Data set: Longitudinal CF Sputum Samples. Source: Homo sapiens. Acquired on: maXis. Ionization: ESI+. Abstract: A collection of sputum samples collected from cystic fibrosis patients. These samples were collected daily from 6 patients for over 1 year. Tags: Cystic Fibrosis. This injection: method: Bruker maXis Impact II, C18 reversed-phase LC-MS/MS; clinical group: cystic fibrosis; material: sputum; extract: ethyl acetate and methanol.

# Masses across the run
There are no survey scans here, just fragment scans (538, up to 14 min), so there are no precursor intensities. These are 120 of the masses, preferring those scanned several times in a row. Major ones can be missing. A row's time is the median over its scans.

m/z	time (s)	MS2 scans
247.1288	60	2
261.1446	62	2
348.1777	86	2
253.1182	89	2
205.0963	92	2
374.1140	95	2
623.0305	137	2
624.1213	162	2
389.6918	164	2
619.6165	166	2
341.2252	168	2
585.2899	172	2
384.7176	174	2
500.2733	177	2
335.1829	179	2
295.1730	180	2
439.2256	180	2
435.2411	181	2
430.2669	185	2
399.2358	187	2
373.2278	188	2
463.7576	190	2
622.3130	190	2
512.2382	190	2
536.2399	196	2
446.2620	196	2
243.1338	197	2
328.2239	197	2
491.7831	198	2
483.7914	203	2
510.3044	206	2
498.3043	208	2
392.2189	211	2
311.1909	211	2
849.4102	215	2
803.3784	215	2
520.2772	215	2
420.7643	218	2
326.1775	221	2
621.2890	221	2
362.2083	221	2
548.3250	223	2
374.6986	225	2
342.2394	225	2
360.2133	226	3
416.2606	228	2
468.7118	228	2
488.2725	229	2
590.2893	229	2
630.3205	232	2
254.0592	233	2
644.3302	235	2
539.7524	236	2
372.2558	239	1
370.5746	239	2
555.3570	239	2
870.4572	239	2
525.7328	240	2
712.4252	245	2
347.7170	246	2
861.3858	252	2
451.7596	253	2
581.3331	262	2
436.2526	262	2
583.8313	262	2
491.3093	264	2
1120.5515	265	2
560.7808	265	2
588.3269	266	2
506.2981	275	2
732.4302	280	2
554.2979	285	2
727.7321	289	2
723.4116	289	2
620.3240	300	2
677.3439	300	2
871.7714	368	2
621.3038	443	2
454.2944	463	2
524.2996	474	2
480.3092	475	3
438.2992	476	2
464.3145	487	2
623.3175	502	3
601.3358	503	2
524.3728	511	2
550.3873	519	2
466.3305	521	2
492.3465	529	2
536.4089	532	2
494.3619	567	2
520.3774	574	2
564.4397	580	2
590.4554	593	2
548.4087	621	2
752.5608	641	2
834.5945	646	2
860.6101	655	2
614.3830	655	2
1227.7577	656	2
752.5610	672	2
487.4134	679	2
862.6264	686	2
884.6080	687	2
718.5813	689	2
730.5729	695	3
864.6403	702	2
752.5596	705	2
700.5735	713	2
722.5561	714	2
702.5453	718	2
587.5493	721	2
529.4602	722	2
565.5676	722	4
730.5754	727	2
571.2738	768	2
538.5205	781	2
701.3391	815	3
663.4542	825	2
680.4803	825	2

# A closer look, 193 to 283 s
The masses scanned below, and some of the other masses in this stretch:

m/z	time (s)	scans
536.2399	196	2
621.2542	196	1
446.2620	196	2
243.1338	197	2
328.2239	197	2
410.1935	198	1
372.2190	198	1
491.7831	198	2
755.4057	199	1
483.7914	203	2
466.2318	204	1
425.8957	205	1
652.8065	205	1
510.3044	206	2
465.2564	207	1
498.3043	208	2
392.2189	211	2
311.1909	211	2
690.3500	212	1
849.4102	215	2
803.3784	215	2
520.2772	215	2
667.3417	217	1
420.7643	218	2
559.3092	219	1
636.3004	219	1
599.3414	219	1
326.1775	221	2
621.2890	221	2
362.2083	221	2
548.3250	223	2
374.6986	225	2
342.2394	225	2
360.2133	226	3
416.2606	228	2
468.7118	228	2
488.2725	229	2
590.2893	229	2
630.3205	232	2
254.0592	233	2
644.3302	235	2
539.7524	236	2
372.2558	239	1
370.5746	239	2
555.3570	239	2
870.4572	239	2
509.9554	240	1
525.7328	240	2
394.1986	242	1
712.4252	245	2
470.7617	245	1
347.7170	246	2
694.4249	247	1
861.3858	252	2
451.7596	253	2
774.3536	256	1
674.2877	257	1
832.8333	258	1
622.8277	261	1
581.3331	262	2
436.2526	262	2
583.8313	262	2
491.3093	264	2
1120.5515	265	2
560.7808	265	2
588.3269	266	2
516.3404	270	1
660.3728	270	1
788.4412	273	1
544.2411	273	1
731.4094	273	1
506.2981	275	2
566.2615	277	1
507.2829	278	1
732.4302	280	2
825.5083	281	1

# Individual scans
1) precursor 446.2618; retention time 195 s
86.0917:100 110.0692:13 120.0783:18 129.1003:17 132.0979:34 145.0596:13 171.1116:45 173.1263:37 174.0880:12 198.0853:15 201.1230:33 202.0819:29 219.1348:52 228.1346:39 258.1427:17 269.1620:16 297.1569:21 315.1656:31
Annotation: Peaks explained: 228.1346 C10H18N3O3+, 219.1348 C9H19N2O4+, 171.1116 C8H15N2O2+. Tentative composition C19H36N5O7+. (p = 0.69)

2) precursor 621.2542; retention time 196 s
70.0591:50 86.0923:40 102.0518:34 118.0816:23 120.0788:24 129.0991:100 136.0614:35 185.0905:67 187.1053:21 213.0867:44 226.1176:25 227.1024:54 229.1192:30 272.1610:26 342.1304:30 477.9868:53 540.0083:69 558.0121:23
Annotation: Tentative composition C27H37N6O11+. (p = 0.87) Likely class: Polypeptides. A better scan would help confirm this.

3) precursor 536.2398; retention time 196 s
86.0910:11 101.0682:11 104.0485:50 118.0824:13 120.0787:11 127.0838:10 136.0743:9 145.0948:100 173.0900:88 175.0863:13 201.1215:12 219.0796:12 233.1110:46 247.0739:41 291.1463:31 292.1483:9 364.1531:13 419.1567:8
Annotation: Assigned ions: 233.1110 C13H17N2S+, 175.0863 C10H11N2O+, 104.0485 C7H6N+. Tentative composition C21H38N5O9S+. (p = 0.50)

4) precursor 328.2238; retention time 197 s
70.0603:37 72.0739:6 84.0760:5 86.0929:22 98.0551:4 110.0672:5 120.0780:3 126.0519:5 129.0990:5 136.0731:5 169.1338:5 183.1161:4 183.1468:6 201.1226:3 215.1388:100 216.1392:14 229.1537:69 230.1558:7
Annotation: Fragment formulas: 229.1537 C11H21N2O3+, 215.1388 C10H19N2O3+, 169.1338 C9H17N2O+. [M+H]+ of C16H29N3O4; a weak lead is Ile-Pro-Val, CCC(C)C(N)C(=O)N1CCCC1C(=O)NC(C(=O)O)C(C)C or something close to it. (p = 0.52).
Chance of each structure for C16H29N3O4 [M+H]+: Ile-Pro-Val, CCC(C)C(N)C(=O)N1CCCC1C(=O)NC(C(=O)O)C(C)C, p=27% | Leu-Pro-Val, CC(C)CC(N)C(=O)N1CCCC1C(=O)NC(C(=O)O)C(C)C, p=13% | none of these, p=60%

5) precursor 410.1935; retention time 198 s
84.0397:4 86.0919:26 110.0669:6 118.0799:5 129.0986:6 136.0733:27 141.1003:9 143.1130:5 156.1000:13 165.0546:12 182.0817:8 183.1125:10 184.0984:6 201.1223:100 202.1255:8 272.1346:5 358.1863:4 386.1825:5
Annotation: [M+H]+ of C19H27N3O7; a weak lead is Leu-Asp-Tyr, CC(C)CC(N)C(=O)NC(CC(=O)O)C(=O)NC(Cc1ccc(O)cc1)C(=O)O or something close to it. A better scan would help confirm this. (p = 0.50)

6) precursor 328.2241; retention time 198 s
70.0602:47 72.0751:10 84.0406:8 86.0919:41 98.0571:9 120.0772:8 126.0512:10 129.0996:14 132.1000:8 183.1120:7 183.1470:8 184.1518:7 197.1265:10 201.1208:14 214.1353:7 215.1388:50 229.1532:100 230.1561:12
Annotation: Assigned product ions: 229.1532 C11H21N2O3+, 215.1388 C10H19N2O3+, 183.1120 C9H15N2O2+. Ion C16H30N3O4+, likely [M+H]+ of C16H29N3O4; structure open. (p = 0.98).
Chance of each structure for C16H29N3O4 [M+H]+: Diprotin B, CC(C)CC(NC(=O)C1CCCN1C(=O)C(N)C(C)C)C(=O)O, p=11% | CCC(C)C(NC(=O)C1CCCN1C(=O)C(N)C(C)C)C(=O)O, p=9% | none of these, p=80%

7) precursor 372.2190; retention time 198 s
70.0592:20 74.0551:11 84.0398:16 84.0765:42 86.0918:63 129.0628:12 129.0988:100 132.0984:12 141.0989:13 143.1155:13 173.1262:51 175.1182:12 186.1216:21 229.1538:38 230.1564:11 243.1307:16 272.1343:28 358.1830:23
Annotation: Unknown.

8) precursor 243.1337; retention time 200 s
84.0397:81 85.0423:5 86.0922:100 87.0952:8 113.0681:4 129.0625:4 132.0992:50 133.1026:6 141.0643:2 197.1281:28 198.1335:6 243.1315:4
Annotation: Losses from the precursor: CH2O2 to 197.1281. Tentative composition C11H19N2O4+. A better scan would help confirm this. Some main peaks are unassigned, so the spectrum may be mixed.

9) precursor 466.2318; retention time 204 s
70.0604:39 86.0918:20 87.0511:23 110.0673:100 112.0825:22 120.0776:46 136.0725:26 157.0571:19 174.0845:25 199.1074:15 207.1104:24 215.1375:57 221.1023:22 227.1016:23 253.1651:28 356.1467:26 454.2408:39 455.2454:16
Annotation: Tentative composition C21H32N5O7+. A better scan would help confirm this.

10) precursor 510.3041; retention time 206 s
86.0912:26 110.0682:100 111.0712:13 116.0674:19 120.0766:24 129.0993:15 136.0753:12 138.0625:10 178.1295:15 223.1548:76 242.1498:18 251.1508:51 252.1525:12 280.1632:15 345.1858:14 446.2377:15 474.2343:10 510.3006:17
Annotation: Fragments: 446.2377 C22H32N5O5+, 345.1858 C13H25N6O5+, 242.1498 C11H20N3O3+, 178.1295 C5H16N5O2+, 136.0753 C8H10NO+. Ion C23H40N7O6+, likely [M+H]+ of C23H39N7O6; structure open. (p = 0.81)

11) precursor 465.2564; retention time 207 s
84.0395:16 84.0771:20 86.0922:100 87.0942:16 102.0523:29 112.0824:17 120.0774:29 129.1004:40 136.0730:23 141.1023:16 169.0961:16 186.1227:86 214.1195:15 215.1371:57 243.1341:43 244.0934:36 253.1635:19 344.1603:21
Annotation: Small ions: 141.1023 C7H13N2O+.

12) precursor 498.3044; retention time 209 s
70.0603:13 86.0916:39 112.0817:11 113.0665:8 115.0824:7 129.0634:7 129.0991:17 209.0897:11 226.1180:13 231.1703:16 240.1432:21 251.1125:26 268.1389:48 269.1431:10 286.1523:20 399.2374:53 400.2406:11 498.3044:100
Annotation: Ion C22H40N7O6+, likely [M+H]+ of C22H39N7O6; structure open. (p = 0.95).
Chance of each structure for C22H39N7O6 [M+H]+: CC(C)CC(NC(=O)C(CCCNC(=N)N)NC(=O)C1CCC(=O)N1)C(=O)NC(C(=O)O)C(C)C (in silico), p=12% | CCC(C)C(NC(=O)C(CCCNC(=N)N)NC(=O)C1CCC(=O)N1)C(=O)NC(C(=O)O)C(C)C (in silico), p=5% | none of these, p=83%

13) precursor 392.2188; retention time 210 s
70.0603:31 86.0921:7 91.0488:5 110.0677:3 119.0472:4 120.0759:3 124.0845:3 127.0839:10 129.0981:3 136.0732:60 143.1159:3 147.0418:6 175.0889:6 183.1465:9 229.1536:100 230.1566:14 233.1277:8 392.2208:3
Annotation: Fragments: 233.1277 C13H17N2O2+, 229.1536 C11H21N2O3+. [M+H]+ of C20H29N3O5; a weak lead is Tyr-Pro-Ile, CCC(C)C(NC(=O)C1CCCN1C(=O)C(N)Cc1ccc(O)cc1)C(=O)O or something close to it. (p = 0.52).
Chance of each structure for C20H29N3O5 [M+H]+: Tyr-Pro-Ile, CCC(C)C(NC(=O)C1CCCN1C(=O)C(N)Cc1ccc(O)cc1)C(=O)O, p=11% | Tyr-Pro-Leu, CC(C)CC(NC(=O)C1CCCN1C(=O)C(N)Cc1ccc(O)cc1)C(=O)O, p=9% | none of these, p=80%

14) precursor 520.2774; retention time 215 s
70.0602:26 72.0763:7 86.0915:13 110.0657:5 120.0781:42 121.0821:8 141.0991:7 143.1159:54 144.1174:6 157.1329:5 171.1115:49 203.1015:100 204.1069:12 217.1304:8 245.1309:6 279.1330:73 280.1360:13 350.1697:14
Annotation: Fragment formulas: 279.1330 C14H19N2O4+, 203.1015 C8H15N2O4+. Ion C25H38N5O7+, likely [M+H]+ of C25H37N5O7; structure open. (p = 0.70)

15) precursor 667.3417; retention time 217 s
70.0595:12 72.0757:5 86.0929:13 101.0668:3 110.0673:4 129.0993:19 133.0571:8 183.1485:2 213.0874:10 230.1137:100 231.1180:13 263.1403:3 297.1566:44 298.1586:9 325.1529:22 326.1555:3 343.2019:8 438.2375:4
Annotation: Tentative composition C29H47N8O10+. (p = 0.54)

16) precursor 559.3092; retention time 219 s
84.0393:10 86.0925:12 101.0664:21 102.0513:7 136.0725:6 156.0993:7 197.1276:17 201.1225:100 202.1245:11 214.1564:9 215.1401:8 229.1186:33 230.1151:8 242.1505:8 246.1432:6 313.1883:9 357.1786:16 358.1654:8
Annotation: Assigned ions: 201.1225 C9H17N2O3+, 197.1276 C10H17N2O2+. Ion C24H43N6O9+, likely [M+H]+ of C24H42N6O9; structure open. (p = 0.73)

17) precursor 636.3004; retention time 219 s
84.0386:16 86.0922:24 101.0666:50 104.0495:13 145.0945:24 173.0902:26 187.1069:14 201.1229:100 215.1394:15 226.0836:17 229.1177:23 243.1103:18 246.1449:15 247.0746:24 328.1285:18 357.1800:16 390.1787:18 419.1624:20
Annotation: Peaks explained: 247.0746 C17H11O2+, 201.1229 C9H17N2O3+. Ion C28H42N7O10+, likely [M+H]+ of C28H41N7O10; structure open. (p = 0.90)

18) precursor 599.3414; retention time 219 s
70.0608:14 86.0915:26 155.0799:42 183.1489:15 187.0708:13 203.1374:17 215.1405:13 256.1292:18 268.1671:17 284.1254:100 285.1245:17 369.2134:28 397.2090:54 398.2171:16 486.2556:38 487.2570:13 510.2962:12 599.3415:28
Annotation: Fragments: 398.2171 C20H32NO7+, 256.1292 C11H18N3O4+, 183.1489 C10H19N2O+. Ion C27H47N6O9+, likely [M+H]+ of C27H46N6O9; structure open. (p = 0.79)

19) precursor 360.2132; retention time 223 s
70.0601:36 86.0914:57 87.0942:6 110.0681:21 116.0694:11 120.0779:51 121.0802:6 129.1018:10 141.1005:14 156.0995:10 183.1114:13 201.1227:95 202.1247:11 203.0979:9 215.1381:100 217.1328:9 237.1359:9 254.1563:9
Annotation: Composition C16H30N3O6+; not identified further. (p = 0.96).
Chance of each structure for C16H29N3O6 [M+H]+: Asp-Ile-Leu, CCC(C)C(NC(=O)C(N)CC(=O)O)C(=O)NC(CC(C)C)C(=O)O, p=10% | Asp-Ile-Ile, CCC(C)C(NC(=O)C(NC(=O)C(N)CC(=O)O)C(C)CC)C(=O)O, p=10% | Leu-Asp-Ile, CCC(C)C(NC(=O)C(CC(=O)O)NC(=O)C(N)CC(C)C)C(=O)O, p=7% | Leu-Asp-Leu, CC(C)CC(N)C(=O)NC(CC(=O)O)C(=O)NC(CC(C)C)C(=O)O, p=7% | Ile-Asp-Ile, CCC(C)C(N)C(=O)NC(CC(=O)O)C(=O)NC(C(=O)O)C(C)CC, p=7% | none of these, p=59%

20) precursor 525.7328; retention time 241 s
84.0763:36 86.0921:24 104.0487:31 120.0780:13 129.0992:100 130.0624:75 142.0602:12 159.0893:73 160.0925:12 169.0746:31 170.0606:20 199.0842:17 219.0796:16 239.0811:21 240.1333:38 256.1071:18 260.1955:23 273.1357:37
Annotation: Small ions: 142.0602 C5H8N3O2+, 104.0487 C7H6N+.

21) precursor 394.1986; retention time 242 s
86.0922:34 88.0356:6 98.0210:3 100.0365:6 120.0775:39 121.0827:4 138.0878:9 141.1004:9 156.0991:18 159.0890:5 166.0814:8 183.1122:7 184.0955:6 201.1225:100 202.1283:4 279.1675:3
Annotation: Fragment formulas: 201.1225 C9H17N2O3+, 138.0878 C3H12N3O3+. [M+H]+ of C19H27N3O6; a weak lead is Asp-Ile-Phe, CCC(C)C(NC(=O)C(N)CC(=O)O)C(=O)NC(Cc1ccccc1)C(=O)O or something close to it. (p = 0.51) Likely class: Polypeptides.

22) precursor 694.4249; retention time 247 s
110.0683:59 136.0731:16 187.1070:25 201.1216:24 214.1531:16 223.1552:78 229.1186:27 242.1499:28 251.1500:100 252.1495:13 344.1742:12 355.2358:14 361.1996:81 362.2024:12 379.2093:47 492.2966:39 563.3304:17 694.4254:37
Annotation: Fragments: 344.1742 C22H22N3O+, 252.1495 C16H18N3+, 251.1500 C12H19N4O2+, 242.1499 C11H20N3O3+, 223.1552 C11H19N4O+, 187.1070 C8H15N2O3+. Ion C32H56N9O8+, likely [M+H]+ of C32H55N9O8; structure open. (p = 0.89)

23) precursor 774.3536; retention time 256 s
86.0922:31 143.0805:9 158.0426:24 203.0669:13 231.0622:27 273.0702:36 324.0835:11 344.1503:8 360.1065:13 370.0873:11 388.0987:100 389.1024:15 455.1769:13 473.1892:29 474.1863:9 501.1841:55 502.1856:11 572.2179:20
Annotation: Small ions: 143.0805 C6H11N2O2+.

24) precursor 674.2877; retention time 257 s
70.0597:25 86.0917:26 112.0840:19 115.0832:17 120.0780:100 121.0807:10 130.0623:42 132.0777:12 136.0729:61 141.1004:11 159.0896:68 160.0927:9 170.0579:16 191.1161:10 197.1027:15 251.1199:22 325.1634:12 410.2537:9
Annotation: Ion C32H44N5O9S+, likely [M+H]+ of C32H43N5O9S; structure open. (p = 0.88). Likely class: Carboxylic acids and derivatives. A better scan would help confirm this.
Chance of each structure for C32H43N5O9S [M+H]+: CSCCC(N)C(=O)NC(Cc1ccccc1)C(=O)NC(CCC(=O)O)C(=O)NC(C(=O)NC(Cc1ccccc1)C(=O)O)C(C)O (in silico), p=14% | none of these, p=86%

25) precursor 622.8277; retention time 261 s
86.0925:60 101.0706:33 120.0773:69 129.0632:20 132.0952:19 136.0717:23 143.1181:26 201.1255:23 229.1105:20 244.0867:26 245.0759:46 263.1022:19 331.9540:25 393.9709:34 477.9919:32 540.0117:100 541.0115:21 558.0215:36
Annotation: Small ions: 143.1181 C7H15N2O+, 101.0706 C4H9N2O+.

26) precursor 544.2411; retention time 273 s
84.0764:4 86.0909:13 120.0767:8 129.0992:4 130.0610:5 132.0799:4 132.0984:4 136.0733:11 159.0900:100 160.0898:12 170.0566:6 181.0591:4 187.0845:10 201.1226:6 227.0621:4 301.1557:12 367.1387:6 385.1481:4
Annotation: Fragment formulas: 301.1557 C17H21N2O3+, 227.0621 C4H11N4O7+, 201.1226 C9H17N2O3+, 130.0610 C4H8N3O2+. Tentative composition C26H34N5O8+.

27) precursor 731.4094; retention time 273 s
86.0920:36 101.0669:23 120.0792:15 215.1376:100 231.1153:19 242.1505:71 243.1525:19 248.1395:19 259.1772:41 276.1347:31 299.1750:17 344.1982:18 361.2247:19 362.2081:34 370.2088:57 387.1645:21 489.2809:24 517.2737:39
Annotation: Peaks explained: 299.1750 C18H23N2O2+, 276.1347 C14H18N3O3+, 248.1395 C13H18N3O2+, 215.1376 C10H19N2O3+. Ion C35H55N8O9+, likely [M+H]+ of C35H54N8O9; structure open. (p = 0.78)

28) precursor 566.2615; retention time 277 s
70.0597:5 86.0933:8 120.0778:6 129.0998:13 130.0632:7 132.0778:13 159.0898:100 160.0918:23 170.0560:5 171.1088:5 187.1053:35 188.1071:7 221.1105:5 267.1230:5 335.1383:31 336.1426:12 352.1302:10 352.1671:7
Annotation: Assigned ions: 335.1383 C20H19N2O3+, 170.0560 C6H8N3O3+. Ion C29H36N5O7+, likely [M+H]+ of C29H35N5O7; structure open.

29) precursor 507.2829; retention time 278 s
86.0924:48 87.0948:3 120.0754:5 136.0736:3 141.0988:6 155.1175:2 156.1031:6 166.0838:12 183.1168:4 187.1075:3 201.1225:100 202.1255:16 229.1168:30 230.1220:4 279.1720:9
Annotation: Fragment formulas: 229.1168 C10H17N2O4+, 201.1225 C9H17N2O3+. [M+H]+ of C25H38N4O7; a weak lead is CC(C)CC(NC(=O)C(NC(=O)C(N)CCC(=O)O)C(C)C)C(=O)NC(Cc1ccccc1)C(=O)O or something close to it. (p = 0.53) Likely class: Polypeptides.

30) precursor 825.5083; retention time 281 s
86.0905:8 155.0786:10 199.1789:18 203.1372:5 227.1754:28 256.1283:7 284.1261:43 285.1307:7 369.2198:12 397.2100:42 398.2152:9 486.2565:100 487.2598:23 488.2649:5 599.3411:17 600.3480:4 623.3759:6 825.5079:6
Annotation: Tentative composition C39H69N8O11+. (p = 0.76)

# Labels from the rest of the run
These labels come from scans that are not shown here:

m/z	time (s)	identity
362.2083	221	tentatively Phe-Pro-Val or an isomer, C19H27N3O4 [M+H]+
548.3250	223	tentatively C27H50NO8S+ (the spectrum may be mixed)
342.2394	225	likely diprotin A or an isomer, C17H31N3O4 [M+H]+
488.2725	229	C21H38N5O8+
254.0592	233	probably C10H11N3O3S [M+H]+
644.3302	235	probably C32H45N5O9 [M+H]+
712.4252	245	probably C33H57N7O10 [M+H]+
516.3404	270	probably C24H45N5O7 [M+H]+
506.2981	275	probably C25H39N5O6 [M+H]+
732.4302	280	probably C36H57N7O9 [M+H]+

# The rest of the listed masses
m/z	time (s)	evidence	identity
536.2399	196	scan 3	tentatively C21H38N5O9S+
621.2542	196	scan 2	tentatively C27H37N6O11+
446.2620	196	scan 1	tentatively C19H36N5O7+
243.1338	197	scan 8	tentatively C11H19N2O4+ (the spectrum may be mixed)
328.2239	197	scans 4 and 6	tentatively Ile-Pro-Val or an isomer, C16H29N3O4 [M+H]+
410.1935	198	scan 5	tentatively Leu-Asp-Tyr or an isomer, C19H27N3O7 [M+H]+
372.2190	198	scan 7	unassigned
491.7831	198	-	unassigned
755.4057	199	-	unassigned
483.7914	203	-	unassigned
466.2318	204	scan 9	tentatively C21H32N5O7+
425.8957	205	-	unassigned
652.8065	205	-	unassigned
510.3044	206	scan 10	probably C23H39N7O6 [M+H]+
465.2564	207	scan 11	unassigned
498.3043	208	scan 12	probably C22H39N7O6 [M+H]+
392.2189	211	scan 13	tentatively Tyr-Pro-Ile or an isomer, C20H29N3O5 [M+H]+
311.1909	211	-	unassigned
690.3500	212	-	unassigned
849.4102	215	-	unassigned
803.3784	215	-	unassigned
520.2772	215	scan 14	probably C25H37N5O7 [M+H]+
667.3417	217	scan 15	tentatively C29H47N8O10+
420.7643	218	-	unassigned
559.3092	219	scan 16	probably C24H42N6O9 [M+H]+
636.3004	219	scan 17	probably C28H41N7O10 [M+H]+
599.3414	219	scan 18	probably C27H46N6O9 [M+H]+
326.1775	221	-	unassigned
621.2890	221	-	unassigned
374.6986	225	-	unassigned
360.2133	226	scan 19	C16H30N3O6+
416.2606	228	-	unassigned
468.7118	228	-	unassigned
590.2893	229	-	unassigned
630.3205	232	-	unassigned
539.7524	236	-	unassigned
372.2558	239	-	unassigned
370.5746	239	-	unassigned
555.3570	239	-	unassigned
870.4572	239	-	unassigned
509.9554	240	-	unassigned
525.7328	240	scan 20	unassigned
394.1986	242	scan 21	tentatively Asp-Ile-Phe or an isomer, C19H27N3O6 [M+H]+
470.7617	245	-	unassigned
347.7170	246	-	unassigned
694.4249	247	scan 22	probably C32H55N9O8 [M+H]+
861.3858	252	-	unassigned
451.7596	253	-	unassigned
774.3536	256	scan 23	unassigned
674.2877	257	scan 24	probably C32H43N5O9S [M+H]+
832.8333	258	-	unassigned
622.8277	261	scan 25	unassigned
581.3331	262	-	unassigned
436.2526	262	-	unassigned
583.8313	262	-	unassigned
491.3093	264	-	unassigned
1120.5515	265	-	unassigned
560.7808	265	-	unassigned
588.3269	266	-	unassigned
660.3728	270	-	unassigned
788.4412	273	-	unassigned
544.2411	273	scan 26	tentatively C26H34N5O8+
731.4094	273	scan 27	probably C35H54N8O9 [M+H]+
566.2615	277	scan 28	probably C29H35N5O7 [M+H]+
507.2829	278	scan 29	tentatively CC(C)CC(NC(=O)C(NC(=O)C(N)CCC(=O)O)C(C)C)C(=O)NC(Cc1ccccc1)C(=O)O or an isomer, C25H38N4O7 [M+H]+
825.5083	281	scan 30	tentatively C39H69N8O11+